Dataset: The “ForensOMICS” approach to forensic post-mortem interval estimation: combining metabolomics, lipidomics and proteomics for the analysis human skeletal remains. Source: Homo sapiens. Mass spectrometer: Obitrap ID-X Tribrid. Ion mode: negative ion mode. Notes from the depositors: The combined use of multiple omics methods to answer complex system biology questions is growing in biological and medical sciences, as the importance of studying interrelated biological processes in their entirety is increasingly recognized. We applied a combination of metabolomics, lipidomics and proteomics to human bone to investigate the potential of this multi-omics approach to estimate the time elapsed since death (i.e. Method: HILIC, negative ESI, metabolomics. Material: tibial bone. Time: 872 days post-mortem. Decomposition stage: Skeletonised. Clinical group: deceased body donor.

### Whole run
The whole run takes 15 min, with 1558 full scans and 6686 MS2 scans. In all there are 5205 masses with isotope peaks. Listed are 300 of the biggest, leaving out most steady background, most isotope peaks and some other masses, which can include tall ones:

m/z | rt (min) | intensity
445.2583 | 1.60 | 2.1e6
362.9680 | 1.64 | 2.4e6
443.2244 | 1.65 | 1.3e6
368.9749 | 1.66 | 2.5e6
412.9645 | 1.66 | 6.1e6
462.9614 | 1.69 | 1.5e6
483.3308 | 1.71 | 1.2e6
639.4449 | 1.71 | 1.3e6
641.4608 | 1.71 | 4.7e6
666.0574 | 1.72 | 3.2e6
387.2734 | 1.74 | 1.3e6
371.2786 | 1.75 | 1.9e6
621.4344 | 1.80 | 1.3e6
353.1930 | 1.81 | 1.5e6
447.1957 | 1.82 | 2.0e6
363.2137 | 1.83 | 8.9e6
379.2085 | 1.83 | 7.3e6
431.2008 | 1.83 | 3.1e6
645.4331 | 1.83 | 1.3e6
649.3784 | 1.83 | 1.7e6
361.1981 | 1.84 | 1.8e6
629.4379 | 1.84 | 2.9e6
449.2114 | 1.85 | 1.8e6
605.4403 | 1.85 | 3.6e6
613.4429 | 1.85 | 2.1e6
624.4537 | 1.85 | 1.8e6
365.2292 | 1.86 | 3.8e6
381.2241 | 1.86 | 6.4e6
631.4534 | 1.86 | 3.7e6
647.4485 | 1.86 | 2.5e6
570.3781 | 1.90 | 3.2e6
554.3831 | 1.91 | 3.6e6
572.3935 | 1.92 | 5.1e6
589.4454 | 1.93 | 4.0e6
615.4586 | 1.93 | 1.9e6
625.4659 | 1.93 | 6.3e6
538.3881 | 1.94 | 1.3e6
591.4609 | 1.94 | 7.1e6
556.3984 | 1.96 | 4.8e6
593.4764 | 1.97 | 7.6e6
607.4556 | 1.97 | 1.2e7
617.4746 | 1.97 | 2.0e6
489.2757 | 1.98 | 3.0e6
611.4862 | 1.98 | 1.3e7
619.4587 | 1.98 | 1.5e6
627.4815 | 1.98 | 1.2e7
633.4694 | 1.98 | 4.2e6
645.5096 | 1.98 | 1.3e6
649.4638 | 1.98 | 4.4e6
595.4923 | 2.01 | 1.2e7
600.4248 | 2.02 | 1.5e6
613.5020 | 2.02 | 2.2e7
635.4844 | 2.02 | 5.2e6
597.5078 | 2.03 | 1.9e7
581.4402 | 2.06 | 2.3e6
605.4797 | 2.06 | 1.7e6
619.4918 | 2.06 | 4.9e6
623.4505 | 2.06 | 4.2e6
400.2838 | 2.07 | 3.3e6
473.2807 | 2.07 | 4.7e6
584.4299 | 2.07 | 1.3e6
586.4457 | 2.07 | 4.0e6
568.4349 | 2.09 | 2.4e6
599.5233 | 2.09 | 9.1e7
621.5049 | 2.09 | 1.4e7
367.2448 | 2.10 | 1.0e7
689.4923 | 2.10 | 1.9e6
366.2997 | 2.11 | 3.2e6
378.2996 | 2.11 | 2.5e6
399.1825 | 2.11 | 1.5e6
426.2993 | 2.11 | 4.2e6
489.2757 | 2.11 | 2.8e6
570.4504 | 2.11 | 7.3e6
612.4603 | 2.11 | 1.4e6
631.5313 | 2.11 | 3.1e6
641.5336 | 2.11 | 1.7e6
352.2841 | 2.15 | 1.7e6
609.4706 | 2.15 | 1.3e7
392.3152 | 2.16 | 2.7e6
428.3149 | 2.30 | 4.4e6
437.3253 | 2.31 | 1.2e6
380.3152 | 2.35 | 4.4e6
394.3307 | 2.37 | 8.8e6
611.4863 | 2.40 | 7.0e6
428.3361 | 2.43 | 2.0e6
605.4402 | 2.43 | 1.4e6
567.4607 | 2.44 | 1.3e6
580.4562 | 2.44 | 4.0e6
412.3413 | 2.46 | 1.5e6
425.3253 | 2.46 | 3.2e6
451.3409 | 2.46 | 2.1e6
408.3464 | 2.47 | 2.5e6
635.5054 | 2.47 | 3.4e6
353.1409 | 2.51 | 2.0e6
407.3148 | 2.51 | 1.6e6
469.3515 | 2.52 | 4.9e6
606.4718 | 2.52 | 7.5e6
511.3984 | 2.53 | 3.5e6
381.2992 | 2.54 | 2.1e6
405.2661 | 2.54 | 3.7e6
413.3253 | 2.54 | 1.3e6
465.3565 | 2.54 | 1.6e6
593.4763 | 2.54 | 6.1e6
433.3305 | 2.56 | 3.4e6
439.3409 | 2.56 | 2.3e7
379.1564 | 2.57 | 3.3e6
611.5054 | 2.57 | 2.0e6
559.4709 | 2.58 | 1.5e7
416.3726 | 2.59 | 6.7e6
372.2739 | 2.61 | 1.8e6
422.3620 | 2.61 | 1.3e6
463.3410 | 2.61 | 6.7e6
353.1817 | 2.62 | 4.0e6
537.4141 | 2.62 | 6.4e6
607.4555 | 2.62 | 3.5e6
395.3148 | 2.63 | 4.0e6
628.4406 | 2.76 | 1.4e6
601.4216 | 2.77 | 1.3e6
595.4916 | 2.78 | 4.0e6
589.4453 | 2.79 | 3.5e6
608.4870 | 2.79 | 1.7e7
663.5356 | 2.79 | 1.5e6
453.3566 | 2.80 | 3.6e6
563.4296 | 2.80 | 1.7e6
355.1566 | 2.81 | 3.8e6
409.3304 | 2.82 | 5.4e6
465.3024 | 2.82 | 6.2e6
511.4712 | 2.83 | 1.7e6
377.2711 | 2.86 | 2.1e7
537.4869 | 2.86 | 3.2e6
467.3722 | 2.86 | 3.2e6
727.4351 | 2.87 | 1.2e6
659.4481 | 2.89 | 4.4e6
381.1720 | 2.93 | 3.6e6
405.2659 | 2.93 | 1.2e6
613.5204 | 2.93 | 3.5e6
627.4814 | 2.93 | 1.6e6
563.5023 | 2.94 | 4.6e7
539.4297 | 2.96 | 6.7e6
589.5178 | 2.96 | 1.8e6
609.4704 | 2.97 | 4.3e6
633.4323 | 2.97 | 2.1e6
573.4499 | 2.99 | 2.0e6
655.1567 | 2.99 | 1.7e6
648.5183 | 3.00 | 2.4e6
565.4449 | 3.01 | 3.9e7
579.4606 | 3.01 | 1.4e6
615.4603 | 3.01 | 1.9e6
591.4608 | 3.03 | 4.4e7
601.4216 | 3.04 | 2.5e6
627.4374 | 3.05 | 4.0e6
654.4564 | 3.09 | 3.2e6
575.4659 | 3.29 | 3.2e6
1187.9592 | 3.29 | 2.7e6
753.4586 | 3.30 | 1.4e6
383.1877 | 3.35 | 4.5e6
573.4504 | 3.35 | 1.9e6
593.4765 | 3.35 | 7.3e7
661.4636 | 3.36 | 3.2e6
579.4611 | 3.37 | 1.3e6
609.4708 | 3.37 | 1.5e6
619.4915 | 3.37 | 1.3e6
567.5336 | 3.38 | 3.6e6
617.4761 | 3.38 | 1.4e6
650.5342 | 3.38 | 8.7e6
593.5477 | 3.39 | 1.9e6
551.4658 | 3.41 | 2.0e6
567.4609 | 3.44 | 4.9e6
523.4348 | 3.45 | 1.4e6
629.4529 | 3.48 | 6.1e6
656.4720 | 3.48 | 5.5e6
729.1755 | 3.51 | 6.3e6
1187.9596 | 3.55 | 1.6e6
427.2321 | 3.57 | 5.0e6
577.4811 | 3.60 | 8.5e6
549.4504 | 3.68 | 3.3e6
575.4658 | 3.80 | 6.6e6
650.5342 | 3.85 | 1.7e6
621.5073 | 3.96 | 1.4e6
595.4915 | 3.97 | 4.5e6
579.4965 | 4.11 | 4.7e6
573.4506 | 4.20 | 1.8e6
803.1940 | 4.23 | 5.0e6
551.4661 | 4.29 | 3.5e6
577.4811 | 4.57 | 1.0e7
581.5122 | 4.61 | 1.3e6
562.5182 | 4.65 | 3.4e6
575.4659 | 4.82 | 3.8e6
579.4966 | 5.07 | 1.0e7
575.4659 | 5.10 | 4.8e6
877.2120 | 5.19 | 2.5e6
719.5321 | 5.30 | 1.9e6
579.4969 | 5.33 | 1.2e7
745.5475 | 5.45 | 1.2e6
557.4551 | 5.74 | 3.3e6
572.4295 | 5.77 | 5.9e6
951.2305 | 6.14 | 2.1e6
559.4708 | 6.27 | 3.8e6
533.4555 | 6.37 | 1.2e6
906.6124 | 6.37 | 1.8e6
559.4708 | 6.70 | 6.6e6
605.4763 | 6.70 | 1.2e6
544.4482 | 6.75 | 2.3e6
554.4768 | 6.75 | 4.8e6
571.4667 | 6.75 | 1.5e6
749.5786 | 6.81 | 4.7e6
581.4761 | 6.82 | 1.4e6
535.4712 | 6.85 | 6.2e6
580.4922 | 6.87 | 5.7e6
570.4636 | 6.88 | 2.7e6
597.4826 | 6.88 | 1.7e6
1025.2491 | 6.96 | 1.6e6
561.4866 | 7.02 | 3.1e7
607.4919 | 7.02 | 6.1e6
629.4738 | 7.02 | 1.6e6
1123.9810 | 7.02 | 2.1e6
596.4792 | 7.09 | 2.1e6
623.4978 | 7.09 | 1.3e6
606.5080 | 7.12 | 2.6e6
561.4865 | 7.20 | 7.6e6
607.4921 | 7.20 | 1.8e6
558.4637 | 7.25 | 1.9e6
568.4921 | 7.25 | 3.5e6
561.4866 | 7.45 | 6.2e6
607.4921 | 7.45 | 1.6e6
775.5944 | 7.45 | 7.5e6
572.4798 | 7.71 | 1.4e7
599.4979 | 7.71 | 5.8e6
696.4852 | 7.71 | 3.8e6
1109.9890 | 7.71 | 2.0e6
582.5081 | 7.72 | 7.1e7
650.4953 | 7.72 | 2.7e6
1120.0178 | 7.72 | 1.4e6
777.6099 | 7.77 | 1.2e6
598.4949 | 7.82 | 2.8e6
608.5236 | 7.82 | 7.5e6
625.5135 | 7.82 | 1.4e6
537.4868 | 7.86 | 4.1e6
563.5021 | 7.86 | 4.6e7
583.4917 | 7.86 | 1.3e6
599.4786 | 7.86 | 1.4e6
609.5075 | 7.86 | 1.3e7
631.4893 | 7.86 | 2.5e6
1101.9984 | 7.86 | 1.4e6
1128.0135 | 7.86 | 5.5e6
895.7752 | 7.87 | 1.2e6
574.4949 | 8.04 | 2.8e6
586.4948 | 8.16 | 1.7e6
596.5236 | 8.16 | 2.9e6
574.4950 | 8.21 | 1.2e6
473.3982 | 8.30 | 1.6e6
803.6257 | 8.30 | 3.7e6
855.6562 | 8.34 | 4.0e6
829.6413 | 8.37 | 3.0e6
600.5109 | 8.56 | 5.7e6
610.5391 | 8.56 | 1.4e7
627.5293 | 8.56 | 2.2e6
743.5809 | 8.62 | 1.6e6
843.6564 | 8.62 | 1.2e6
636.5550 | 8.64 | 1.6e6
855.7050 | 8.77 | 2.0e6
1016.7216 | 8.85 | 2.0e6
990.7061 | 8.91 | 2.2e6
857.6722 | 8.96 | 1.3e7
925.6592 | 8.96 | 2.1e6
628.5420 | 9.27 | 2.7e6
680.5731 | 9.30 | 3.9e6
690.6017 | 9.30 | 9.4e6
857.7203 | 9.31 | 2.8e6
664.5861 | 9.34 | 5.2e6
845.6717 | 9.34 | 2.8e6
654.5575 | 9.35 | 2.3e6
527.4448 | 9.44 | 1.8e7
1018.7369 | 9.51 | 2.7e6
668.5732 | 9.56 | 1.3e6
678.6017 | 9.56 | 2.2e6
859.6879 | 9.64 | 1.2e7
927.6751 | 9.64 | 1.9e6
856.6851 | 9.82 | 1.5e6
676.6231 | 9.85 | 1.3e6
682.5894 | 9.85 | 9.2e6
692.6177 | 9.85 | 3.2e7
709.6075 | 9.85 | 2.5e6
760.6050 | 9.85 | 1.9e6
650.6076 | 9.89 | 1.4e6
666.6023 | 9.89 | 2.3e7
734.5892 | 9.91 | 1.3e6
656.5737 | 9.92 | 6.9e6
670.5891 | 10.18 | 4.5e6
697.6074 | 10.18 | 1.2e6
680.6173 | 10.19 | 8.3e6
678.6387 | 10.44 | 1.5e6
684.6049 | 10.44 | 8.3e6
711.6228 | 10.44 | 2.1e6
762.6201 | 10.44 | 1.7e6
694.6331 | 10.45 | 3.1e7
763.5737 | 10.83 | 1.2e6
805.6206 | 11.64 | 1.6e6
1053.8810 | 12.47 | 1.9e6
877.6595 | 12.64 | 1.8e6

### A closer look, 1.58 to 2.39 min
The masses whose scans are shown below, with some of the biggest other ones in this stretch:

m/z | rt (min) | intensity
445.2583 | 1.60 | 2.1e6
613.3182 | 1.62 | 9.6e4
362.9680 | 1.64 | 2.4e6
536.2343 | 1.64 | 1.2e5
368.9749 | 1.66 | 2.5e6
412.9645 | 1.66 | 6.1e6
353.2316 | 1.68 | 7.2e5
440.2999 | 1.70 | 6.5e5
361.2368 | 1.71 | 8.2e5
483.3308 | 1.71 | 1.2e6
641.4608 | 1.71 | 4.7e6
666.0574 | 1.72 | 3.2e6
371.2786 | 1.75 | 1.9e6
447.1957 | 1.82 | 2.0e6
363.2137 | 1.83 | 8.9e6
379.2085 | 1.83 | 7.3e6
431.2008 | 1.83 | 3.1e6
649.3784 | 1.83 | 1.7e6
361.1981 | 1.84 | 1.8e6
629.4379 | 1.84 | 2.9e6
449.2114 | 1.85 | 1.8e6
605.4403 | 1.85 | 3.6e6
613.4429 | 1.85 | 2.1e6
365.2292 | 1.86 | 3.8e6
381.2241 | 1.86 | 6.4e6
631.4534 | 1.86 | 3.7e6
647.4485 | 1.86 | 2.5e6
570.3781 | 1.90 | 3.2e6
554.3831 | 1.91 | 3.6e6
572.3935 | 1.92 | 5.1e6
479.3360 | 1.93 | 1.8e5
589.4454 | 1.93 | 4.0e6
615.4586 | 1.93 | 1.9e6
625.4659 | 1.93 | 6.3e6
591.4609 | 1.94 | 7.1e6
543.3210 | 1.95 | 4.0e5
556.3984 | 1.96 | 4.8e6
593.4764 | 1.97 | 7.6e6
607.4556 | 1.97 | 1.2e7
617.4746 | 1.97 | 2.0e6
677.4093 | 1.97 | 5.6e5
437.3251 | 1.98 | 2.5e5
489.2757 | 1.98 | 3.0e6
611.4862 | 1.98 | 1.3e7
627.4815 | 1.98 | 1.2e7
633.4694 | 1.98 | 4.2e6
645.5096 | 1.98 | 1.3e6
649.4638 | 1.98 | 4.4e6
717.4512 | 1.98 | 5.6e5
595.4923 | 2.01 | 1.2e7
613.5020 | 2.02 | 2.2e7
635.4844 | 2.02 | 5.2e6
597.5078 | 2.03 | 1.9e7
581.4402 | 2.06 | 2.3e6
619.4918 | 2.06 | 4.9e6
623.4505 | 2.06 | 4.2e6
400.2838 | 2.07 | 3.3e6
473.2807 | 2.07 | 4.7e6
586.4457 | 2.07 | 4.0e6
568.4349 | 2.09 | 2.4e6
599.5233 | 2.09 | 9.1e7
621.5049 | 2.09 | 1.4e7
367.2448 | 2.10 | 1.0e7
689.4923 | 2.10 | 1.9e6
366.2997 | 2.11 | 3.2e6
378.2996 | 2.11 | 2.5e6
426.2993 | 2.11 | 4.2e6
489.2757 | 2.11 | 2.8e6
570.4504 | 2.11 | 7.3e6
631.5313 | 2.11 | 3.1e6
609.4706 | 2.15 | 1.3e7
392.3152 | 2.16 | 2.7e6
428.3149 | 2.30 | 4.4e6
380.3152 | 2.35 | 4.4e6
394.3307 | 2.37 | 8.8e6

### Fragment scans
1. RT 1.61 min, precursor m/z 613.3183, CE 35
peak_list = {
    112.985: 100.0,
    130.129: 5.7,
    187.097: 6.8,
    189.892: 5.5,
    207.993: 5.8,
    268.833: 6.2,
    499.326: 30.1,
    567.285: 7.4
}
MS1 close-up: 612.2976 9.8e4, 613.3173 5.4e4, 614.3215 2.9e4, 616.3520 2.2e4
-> Best ion formula, uncertain: C29H48F3O10-. Another ion of the same compound would help confirm this. (p = 0.83).
Peaks:
- 112.985: C2F3O2-
- 187.097: C9H15O4-

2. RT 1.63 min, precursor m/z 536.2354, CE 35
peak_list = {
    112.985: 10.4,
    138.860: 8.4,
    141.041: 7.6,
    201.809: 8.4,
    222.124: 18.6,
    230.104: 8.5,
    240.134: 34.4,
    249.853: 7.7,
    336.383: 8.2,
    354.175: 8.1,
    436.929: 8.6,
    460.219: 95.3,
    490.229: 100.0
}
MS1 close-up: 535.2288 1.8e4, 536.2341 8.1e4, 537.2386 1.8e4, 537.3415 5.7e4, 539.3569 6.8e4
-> Composition C24H34N5O9-; not identified further. (p = 1.00). Likely class: Polypeptides.
Peaks:
- 222.124: C11H16N3O2-
- 240.134: C11H18N3O3-
- 460.219: C22H30N5O6- (loss of C2H4O3)
- 490.229: C23H32N5O7- (loss of CH2O2)

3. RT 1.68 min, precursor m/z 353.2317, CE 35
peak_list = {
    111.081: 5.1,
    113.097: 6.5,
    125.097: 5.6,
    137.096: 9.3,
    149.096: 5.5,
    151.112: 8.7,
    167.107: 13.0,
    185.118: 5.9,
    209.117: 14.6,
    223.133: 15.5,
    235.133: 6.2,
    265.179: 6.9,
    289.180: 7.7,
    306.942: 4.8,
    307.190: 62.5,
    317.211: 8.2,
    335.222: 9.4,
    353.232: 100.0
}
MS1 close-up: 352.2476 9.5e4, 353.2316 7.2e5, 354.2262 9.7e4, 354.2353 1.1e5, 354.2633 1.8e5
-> Composition C20H33O5-; not identified further. (p = 0.98).
Peaks:
- 111.081: C7H11O-
- 113.097: C7H13O-
- 125.097: C8H13O-
- 137.096: C9H13O-
- 149.096: C10H13O-
- 151.112: C10H15O-
- 167.107: C10H15O2-
- 185.118: C10H17O3-
- 209.117: C12H17O3-
- 223.133: C13H19O3-
- 235.133: C14H19O3-
- 265.179: C16H25O3- (loss of C4H8O2)
- 289.180: C18H25O3-
- 307.190: C18H27O4- (loss of C2H6O)
- 317.211: C20H29O3- (loss of 2 H2O)
- 335.222: C20H31O4- (loss of H2O)
- 353.232: precursor

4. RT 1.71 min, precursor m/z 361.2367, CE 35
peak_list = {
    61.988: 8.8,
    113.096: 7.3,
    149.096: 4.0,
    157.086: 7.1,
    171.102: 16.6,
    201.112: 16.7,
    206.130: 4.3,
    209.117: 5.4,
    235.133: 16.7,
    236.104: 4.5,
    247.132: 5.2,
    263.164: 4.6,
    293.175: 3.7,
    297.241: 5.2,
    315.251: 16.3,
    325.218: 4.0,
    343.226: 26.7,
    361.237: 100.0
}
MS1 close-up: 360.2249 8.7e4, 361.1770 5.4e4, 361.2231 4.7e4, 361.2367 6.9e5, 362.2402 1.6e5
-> Composition C22H33O4-; not identified further. (p = 0.99).
Peaks:
- 113.096: C7H13O-
- 149.096: C10H13O-
- 157.086: C8H13O3-
- 171.102: C9H15O3-
- 201.112: C10H17O4-
- 209.117: C12H17O3-
- 235.133: C14H19O3-
- 247.132: C15H19O3-
- 263.164: C16H23O3- (loss of C6H10O)
- 293.175: C17H25O4- (loss of C5H8)
- 325.218: C22H29O2- (loss of 2 H2O)
- 343.226: C22H31O3- (loss of H2O)
- 361.237: precursor

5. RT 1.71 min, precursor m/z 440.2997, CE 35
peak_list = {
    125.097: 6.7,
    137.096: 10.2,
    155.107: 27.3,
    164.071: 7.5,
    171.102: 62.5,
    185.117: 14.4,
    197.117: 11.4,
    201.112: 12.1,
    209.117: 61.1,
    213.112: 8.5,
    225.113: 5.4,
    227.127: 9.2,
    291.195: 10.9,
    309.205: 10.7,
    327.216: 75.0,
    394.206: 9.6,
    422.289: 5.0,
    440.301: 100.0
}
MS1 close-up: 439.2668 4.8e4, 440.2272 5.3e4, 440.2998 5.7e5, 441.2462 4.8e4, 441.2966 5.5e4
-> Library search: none. Formula candidates: C24H42NO6- 0.83. If C24H42NO6-: assigned product ions: 422.289 C24H40NO5-, 327.216 C18H31O5-, 309.205 C18H29O4-, 291.195 C18H27O3-, 227.127 C12H19O4-, 225.113 C12H17O4-, 213.112 C11H17O4-, 209.117 C12H17O3-, 201.112 C10H17O4-, 197.117 C11H17O3-, 185.117 C10H17O3-, 171.102 C9H15O3-, 164.071 C9H10NO2-, 155.107 C9H15O2-, 137.096 C9H13O-, 125.097 C8H13O-.

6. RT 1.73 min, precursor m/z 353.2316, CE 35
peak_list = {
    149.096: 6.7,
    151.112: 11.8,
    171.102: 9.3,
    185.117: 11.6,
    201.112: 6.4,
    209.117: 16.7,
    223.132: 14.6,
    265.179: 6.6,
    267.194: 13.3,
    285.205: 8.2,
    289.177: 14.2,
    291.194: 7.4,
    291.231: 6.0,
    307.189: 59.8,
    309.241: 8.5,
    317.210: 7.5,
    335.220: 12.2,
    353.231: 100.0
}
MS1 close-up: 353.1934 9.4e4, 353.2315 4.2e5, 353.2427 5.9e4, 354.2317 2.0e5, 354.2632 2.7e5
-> Composition C20H33O5-; not identified further. (p = 0.98).
Peaks:
- 149.096: C10H13O-
- 151.112: C10H15O-
- 171.102: C9H15O3-
- 185.117: C10H17O3-
- 201.112: C10H17O4-
- 209.117: C12H17O3-
- 223.132: C13H19O3-
- 265.179: C16H25O3- (loss of C4H8O2)
- 267.194: C16H27O3- (loss of C4H6O2)
- 285.205: C16H29O4- (loss of C4H4O)
- 289.177: C18H25O3-
- 291.194: C18H27O3- (loss of C2H6O2)
- 291.231: C19H31O2- (loss of CH2O3)
- 307.189: C18H27O4- (loss of C2H6O)
- 309.241: C19H33O3- (loss of CO2)
- 317.210: C20H29O3- (loss of 2 H2O)
- 335.220: C20H31O4- (loss of H2O)
- 353.231: precursor

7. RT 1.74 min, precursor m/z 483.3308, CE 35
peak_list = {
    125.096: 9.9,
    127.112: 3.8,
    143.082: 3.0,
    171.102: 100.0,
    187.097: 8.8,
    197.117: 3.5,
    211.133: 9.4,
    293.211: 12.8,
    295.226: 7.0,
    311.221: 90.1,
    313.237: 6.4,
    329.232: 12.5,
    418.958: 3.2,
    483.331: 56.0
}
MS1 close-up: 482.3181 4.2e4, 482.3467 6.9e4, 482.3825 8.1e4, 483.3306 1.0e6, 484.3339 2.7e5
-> Composition C27H47O7-; not identified further. (p = 0.93).
Peaks:
- 125.096: C8H13O-
- 171.102: C9H15O3-
- 187.097: C9H15O4-
- 211.133: C12H19O3-
- 293.211: C18H29O3-
- 295.226: C18H31O3-
- 311.221: C18H31O4-
- 313.237: C18H33O4-
- 329.232: C18H33O5-
- 483.331: precursor

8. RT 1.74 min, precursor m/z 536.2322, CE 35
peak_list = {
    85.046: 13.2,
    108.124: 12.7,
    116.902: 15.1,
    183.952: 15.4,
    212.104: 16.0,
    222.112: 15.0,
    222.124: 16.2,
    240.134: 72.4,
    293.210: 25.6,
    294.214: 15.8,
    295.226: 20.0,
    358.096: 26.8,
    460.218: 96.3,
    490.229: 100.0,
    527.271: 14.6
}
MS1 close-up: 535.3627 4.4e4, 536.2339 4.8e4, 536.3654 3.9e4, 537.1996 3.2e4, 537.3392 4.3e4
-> Composition C24H34N5O9-; not identified further. (p = 1.00). Likely class: Polypeptides.
Peaks:
- 212.104: C9H14N3O3-
- 222.112: C12H16NO3-
- 222.124: C11H16N3O2-
- 240.134: C11H18N3O3-
- 293.210: C18H29O3-
- 295.226: C18H31O3-
- 358.096: C12H16N5O8-
- 460.218: C22H30N5O6- (loss of C2H4O3)
- 490.229: C23H32N5O7- (loss of CH2O2)

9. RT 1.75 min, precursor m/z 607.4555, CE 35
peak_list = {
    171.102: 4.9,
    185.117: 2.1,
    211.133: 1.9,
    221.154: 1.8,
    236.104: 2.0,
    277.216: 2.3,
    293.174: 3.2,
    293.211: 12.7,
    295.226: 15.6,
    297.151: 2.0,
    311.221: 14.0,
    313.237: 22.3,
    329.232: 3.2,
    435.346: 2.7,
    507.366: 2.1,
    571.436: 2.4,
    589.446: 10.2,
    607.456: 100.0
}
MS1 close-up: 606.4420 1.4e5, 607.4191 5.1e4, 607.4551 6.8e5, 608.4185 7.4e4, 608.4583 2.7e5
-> Composition C36H63O7-; not identified further. (p = 0.96).
Peaks:
- 171.102: C9H15O3-
- 185.117: C10H17O3-
- 211.133: C12H19O3-
- 221.154: C14H21O2-
- 277.216: C18H29O2-
- 293.174: C17H25O4-
- 293.211: C18H29O3-
- 295.226: C18H31O3-
- 297.151: C19H21O3-
- 311.221: C18H31O4-
- 313.237: C18H33O4-
- 329.232: C18H33O5-
- 435.346: C27H47O4-
- 507.366: C30H51O6-
- 571.436: C36H59O5- (loss of 2 H2O)
- 589.446: C36H61O6- (loss of H2O)
- 607.456: precursor

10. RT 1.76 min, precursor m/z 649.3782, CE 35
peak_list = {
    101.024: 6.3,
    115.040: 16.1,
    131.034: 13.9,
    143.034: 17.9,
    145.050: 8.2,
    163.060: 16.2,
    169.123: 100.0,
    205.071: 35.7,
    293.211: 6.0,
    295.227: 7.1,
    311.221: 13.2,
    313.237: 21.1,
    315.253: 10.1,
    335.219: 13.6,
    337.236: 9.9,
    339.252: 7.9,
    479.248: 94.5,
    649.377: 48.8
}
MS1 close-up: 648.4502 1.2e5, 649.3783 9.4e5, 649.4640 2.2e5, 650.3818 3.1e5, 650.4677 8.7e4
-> Composition C32H57O13-; not identified further. (p = 1.00).
Peaks:
- 101.024: C4H5O3-
- 115.040: C5H7O3-
- 131.034: C5H7O4-
- 143.034: C6H7O4-
- 145.050: C6H9O4-
- 163.060: C6H11O5-
- 169.123: C10H17O2-
- 205.071: C8H13O6-
- 293.211: C18H29O3-
- 295.227: C18H31O3-
- 311.221: C18H31O4-
- 313.237: C18H33O4-
- 315.253: C18H35O4-
- 335.219: C20H31O4-
- 337.236: C20H33O4-
- 339.252: C20H35O4-
- 479.248: C22H39O11-
- 649.377: precursor

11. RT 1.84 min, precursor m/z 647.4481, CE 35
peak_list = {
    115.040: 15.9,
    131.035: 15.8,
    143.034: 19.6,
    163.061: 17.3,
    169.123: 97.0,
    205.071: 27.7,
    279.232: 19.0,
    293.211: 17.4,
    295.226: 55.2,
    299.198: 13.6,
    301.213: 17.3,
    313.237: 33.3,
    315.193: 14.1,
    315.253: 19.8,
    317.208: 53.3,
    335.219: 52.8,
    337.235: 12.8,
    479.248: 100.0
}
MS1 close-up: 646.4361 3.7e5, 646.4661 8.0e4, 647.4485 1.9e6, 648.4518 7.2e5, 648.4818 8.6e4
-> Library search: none. No formula scored well.

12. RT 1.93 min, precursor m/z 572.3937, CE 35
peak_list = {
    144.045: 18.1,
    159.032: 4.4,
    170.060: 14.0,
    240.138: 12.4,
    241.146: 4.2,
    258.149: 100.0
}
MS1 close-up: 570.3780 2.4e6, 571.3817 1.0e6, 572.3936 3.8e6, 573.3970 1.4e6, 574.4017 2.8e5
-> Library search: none. Formula candidates: C34H54NO6- 0.66. Top candidate: [M-H]- of C34H55NO6. If C34H54NO6-: assigned product ions: 258.149 C16H20NO2-, 240.138 C16H18NO-, 170.060 C11H8NO-, 144.045 C9H6NO-.

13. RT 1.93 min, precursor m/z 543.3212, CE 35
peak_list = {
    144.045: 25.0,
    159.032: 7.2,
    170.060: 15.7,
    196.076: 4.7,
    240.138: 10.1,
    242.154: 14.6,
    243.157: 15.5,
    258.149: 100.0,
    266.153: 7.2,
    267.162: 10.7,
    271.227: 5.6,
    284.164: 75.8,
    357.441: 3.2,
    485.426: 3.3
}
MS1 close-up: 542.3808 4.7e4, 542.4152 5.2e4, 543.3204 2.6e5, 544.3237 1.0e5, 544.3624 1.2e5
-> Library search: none. Formula candidates: C27H48N2O7P- 0.14; C34H43N2O4- 0.14.

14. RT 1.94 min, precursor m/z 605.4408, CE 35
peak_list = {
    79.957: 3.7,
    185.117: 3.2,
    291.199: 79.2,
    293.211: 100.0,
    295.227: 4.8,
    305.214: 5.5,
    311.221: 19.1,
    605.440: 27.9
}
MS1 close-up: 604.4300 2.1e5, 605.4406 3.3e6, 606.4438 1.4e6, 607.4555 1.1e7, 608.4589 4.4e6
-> Best ion formula, uncertain: C36H61O7-. (p = 0.55).
Peaks:
- 293.211: C18H29O3-
- 295.227: C18H31O3-
- 311.221: C18H31O4-
- 605.440: precursor

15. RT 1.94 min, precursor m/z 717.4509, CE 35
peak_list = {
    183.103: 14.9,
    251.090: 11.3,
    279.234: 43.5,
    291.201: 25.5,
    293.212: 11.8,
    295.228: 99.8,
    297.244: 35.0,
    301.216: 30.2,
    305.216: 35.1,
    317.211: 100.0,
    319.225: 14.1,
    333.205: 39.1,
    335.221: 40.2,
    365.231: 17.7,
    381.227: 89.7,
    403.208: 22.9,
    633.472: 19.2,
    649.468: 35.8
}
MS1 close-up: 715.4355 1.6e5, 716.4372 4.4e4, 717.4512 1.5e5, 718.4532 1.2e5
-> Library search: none. Formula candidates: C36H65N2O12- 0.09.

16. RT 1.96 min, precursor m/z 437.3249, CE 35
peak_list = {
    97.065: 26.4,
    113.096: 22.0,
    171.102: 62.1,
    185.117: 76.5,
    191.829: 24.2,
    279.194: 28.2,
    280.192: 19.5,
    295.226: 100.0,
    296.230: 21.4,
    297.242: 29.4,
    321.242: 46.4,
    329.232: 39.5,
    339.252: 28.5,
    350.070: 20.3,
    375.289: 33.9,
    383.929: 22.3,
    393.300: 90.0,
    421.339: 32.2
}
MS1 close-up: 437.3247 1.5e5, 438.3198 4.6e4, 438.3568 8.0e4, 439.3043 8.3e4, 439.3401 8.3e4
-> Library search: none. Formula candidates: C26H45O5- 0.53. Top candidate: [M-H]- of C26H46O5. If C26H45O5-: assigned product ions: 393.300 C24H41O4-, 375.289 C24H39O3-, 339.252 C20H35O4-, 329.232 C18H33O5-, 321.242 C20H33O3-, 297.242 C18H33O3-, 295.226 C18H31O3-, 279.194 C17H27O3-, 185.117 C10H17O3-, 171.102 C9H15O3-, 113.096 C7H13O-, 97.065 C6H9O-.

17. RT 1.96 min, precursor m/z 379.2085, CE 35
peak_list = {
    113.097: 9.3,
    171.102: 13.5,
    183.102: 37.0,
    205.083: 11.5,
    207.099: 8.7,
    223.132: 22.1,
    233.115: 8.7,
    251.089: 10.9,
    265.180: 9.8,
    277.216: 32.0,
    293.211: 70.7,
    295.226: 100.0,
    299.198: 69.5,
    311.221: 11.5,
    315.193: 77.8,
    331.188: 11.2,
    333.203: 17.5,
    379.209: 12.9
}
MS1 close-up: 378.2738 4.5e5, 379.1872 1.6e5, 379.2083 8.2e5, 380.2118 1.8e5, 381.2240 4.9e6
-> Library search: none. No formula scored well. Precursor loses CH2O2 to 333.203, CH2O2 + H2O to 315.193.

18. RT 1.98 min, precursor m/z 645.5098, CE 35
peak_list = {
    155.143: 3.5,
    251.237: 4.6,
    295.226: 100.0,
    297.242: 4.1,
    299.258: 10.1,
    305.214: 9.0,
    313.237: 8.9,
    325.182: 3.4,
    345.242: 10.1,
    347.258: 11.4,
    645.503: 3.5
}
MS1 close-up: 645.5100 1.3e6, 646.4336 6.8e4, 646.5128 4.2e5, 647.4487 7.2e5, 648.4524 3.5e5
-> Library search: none. Formula candidates: C40H69O6- 0.85. Top candidate: [M-H]- of C40H70O6. If C40H69O6-: fragment formulas: 347.258 C22H35O3-, 345.242 C22H33O3-, 313.237 C18H33O4-, 299.258 C18H35O3-, 297.242 C18H33O3-, 295.226 C18H31O3-, 251.237 C17H31O-.

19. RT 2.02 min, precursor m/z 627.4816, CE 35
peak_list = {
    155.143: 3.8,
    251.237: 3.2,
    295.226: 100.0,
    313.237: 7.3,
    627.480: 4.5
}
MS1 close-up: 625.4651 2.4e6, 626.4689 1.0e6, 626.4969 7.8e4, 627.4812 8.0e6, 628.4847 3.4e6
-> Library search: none. Formula candidates: C36H67O8- 0.88; C37H63N4O4- 0.08. Top candidate: [M-H]- of C36H68O8. If C36H67O8-: fragment formulas: 313.237 C18H33O4-, 295.226 C18H31O3-.

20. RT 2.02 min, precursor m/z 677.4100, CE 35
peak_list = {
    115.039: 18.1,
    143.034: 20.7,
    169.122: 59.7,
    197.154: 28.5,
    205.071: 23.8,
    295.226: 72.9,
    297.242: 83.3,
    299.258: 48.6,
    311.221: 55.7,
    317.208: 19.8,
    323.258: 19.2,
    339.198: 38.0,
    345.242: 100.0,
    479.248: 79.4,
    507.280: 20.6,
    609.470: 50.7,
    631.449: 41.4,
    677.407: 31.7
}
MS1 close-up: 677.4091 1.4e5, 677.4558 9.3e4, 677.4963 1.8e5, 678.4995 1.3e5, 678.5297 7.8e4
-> Best ion formula, uncertain: C34H61O13-. (p = 0.57) The spectrum may be mixed.
Candidates for C34H62O13 [M-H]-, with the chance of each:
- CCCCCCCCCC(CC(=O)O)OC(=O)CC(CCCCCCC)OC1OC(C)C(O)C(O)C1OC1OC(C)C(O)C(O)C1O (19%)
- CCCCCCCCCC(CC(=O)OC(CCCCCCC)CC(=O)O)OC1OC(C)C(O)C(O)C1OC1OC(C)C(O)C(O)C1O (8%)
- CCCCCCCCCC(CC(=O)O)OC(=O)CC(CCCCCCC)OC1OC(C)C(O)C(OC2OC(C)C(O)C(O)C2O)C1O (7%)
- CCCCCCCCCC(CC(=O)O)OC(=O)CC(CCCCCCC)OC1OC(C)C(O)C(O)C1(O)C1OC(C)C(O)C(O)C1O (4%)
- other (62%)
Peaks:
- 115.039: C5H7O3-
- 143.034: C6H7O4-
- 169.122: C10H17O2-
- 197.154: C12H21O2-
- 205.071: C8H13O6-
- 295.226: C18H31O3-
- 297.242: C18H33O3-
- 299.258: C18H35O3-
- 311.221: C18H31O4-
- 317.208: C20H29O3-
- 323.258: C20H35O3-
- 345.242: C22H33O3-
- 479.248: C22H39O11-
- 507.280: C24H43O11-
- 677.407: precursor

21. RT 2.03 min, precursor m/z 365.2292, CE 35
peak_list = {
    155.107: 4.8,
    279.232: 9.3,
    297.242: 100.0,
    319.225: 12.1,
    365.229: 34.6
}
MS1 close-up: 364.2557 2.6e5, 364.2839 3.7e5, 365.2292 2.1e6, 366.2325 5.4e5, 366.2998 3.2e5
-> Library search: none. Formula candidates: C21H33O5- 0.29. Precursor loses CH2O2 to 319.225.

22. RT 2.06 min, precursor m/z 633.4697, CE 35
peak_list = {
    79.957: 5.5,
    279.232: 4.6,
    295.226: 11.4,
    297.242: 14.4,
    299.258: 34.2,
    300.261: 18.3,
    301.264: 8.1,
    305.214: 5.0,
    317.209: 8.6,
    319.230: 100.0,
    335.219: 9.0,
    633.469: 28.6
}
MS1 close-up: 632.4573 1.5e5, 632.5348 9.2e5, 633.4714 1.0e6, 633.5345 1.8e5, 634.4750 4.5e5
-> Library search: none. No formula scored well.

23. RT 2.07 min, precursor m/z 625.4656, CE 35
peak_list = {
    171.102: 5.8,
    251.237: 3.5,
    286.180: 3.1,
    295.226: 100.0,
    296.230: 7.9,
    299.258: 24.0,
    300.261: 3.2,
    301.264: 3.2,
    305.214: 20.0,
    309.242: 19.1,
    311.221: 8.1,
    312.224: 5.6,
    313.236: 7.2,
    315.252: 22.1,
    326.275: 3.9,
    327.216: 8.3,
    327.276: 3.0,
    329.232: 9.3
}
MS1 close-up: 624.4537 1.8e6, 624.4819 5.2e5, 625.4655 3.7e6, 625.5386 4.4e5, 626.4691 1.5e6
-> C36H65O8-; most likely C36H66O8 as [M-H]-. No structure assigned. This scan alone may not settle the call. (p = 0.90).
Peaks:
- 171.102: C9H15O3-
- 295.226: C18H31O3-
- 299.258: C18H35O3-
- 305.214: C19H29O3-
- 309.242: C19H33O3-
- 311.221: C18H31O4-
- 313.236: C18H33O4-
- 315.252: C18H35O4-
- 327.216: C18H31O5-
- 329.232: C18H33O5-

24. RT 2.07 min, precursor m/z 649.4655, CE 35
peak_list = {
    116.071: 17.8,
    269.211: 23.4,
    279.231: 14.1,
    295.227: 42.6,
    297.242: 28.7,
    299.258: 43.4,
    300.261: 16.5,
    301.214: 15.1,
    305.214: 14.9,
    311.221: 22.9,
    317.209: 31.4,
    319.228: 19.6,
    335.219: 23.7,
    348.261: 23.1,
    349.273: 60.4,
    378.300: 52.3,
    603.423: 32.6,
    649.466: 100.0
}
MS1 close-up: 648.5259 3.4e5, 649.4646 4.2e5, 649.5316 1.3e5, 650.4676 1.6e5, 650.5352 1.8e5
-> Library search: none. No formula scored well. Precursor loses C2H6O to 603.423.

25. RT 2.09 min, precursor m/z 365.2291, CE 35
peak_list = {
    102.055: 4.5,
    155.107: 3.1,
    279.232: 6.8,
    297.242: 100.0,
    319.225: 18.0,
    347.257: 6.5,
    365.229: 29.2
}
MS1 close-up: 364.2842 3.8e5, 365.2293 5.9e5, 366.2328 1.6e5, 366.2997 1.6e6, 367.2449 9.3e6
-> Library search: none. No formula scored well. Precursor loses CH2O2 to 319.225.

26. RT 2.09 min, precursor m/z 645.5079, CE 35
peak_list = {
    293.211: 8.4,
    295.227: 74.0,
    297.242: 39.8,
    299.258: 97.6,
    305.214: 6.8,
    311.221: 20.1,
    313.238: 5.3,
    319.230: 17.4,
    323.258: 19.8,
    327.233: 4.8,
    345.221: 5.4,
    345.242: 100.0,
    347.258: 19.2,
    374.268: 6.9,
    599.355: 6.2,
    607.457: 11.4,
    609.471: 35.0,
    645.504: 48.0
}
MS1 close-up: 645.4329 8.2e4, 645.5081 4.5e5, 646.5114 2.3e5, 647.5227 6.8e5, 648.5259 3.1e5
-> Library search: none. Formula candidates: C40H69O6- 0.79. Top candidate: [M-H]- of C40H70O6. If C40H69O6-: fragments: 347.258 C22H35O3-, 345.242 C22H33O3-, 345.221 C25H29O-, 327.233 C22H31O2-, 323.258 C20H35O3-, 319.230 C20H31O3-, 313.238 C18H33O4-, 311.221 C18H31O4-, 305.214 C19H29O3-, 299.258 C18H35O3-, 297.242 C18H33O3-, 295.227 C18H31O3-, 293.211 C18H29O3-.

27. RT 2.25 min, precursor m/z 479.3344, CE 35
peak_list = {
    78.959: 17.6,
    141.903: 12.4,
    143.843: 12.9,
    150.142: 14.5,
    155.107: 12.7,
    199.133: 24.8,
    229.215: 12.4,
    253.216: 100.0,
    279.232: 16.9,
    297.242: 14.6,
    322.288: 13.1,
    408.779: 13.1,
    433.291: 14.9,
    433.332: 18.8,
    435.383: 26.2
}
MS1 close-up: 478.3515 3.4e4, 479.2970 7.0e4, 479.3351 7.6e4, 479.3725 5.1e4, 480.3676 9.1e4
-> Best ion formula, uncertain: C28H47O6-. This scan alone may not settle the call. (p = 0.83) The spectrum may be mixed.
Peaks:
- 155.107: C9H15O2-
- 199.133: C11H19O3-
- 229.215: C14H29O2-
- 253.216: C16H29O2-
- 279.232: C18H31O2-
- 297.242: C18H33O3-
- 433.291: C26H41O5- (loss of C2H6O)
- 433.332: C27H45O4- (loss of CH2O2)

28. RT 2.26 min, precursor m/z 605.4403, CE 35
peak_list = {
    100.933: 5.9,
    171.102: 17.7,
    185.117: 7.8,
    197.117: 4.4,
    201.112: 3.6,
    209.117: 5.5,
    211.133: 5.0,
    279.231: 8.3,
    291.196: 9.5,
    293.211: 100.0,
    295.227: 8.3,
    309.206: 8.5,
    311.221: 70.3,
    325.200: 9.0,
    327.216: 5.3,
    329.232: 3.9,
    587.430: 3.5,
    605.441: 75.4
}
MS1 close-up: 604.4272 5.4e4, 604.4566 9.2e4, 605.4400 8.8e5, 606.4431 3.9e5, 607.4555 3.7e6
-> Best ion formula, uncertain: C36H61O7-. (p = 0.55).
Peaks:
- 171.102: C9H15O3-
- 185.117: C10H17O3-
- 197.117: C11H17O3-
- 209.117: C12H17O3-
- 211.133: C12H19O3-
- 279.231: C18H31O2-
- 291.196: C18H27O3-
- 293.211: C18H29O3-
- 295.227: C18H31O3-
- 309.206: C18H29O4-
- 311.221: C18H31O4-
- 325.200: C18H29O5-
- 327.216: C18H31O5-
- 605.441: precursor

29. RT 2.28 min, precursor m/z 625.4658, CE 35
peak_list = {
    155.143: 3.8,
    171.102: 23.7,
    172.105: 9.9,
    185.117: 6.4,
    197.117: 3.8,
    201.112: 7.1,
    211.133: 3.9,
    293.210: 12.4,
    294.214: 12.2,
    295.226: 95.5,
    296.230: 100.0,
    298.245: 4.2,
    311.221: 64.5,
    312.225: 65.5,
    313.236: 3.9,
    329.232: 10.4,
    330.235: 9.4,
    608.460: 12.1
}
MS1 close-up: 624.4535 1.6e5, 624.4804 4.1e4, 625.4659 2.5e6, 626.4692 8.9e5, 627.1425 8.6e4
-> C36H65O8-; most likely C36H66O8 as [M-H]-. No structure assigned. This scan alone may not settle the call. (p = 0.90).
Peaks:
- 171.102: C9H15O3-
- 185.117: C10H17O3-
- 201.112: C10H17O4-
- 293.210: C18H29O3-
- 295.226: C18H31O3-
- 311.221: C18H31O4-
- 329.232: C18H33O5-

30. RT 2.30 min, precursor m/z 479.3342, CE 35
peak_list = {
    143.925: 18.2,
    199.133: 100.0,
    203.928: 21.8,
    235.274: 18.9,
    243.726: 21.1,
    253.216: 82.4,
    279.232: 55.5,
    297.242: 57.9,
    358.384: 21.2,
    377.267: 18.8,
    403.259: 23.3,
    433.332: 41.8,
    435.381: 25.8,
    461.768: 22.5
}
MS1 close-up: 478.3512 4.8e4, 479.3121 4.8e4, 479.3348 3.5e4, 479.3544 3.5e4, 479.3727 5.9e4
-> Best ion formula, uncertain: C28H47O6-. This scan alone may not settle the call. (p = 0.82) The spectrum may be mixed.
Peaks:
- 199.133: C11H19O3-
- 253.216: C16H29O2-
- 279.232: C18H31O2-
- 297.242: C18H33O3-
- 377.267: C23H37O4-
- 433.332: C27H45O4- (loss of CH2O2)

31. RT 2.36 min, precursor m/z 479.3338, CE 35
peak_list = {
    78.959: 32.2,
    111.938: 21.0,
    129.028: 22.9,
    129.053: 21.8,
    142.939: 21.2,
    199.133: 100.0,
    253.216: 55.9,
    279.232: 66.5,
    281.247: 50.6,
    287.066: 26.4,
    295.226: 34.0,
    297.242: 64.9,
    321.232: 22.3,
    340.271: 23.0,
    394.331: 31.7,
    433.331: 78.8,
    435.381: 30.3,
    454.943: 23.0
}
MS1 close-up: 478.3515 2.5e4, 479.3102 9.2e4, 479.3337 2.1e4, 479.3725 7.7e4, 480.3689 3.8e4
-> Best ion formula, uncertain: C28H47O6-. This scan alone may not settle the call. (p = 0.83) The spectrum may be mixed.
Peaks:
- 199.133: C11H19O3-
- 253.216: C16H29O2-
- 279.232: C18H31O2-
- 281.247: C18H33O2-
- 295.226: C18H31O3-
- 297.242: C18H33O3-
- 433.331: C27H45O4- (loss of CH2O2)

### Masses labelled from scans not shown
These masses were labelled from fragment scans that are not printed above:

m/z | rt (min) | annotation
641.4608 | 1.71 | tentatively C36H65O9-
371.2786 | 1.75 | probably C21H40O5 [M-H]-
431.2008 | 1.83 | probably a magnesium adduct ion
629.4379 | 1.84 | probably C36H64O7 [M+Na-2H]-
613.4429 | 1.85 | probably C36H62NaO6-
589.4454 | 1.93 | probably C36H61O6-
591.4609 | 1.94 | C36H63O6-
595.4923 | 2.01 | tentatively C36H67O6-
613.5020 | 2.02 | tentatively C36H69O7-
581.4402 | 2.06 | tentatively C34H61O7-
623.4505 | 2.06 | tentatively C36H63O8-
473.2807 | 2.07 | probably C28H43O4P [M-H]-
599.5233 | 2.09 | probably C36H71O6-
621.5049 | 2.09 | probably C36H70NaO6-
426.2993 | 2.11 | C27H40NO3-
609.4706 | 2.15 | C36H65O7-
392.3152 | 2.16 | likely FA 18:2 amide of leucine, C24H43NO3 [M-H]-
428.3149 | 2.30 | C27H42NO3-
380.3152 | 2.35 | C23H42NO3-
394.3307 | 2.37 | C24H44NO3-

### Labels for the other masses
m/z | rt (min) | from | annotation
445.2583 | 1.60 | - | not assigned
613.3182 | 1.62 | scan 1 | tentatively C29H48F3O10-
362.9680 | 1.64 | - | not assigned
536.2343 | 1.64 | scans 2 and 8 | C24H34N5O9-
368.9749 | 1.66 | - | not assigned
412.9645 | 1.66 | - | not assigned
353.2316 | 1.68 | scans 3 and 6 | C20H33O5-
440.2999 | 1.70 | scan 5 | not assigned
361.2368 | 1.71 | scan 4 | C22H33O4-
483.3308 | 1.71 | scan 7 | C27H47O7-
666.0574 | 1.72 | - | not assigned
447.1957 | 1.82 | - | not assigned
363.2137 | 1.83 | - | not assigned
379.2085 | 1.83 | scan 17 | not assigned
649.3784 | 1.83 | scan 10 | C32H57O13-
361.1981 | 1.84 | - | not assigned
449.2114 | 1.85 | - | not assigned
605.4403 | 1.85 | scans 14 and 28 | tentatively C36H61O7-
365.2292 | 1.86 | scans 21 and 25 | not assigned
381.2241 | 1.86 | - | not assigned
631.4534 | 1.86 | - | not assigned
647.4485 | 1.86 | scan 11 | not assigned
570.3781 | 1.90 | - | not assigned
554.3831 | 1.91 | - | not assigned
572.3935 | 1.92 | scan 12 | not assigned
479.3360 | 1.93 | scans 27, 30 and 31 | tentatively C28H47O6- (the spectrum may be mixed)
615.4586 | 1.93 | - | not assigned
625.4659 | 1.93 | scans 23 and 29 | probably C36H66O8 [M-H]-
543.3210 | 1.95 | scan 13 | not assigned
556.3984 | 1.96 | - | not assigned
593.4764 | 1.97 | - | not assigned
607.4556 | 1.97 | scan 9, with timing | probably [M-H-H2O]- of the molecule that gives 625.4659 (C36H66O8)
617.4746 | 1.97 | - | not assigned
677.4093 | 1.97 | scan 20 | tentatively C34H61O13- (the spectrum may be mixed)
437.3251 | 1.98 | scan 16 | not assigned
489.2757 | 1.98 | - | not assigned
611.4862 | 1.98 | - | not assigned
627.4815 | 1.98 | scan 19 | not assigned
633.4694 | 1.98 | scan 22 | not assigned
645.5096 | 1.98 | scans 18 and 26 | not assigned
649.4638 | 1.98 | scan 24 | not assigned
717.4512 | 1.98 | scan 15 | not assigned
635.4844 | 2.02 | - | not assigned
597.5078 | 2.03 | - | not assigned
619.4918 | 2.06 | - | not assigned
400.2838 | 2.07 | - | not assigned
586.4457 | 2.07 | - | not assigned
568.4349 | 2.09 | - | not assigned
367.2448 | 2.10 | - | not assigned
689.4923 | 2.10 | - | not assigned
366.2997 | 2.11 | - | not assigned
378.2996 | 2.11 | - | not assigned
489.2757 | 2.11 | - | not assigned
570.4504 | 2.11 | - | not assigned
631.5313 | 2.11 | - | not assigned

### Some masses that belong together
- At 1.93 min, 2 masses probably come from one molecule, C36H66O8: 625.4659 [M-H]- and 607.4556 [M-H-H2O]-.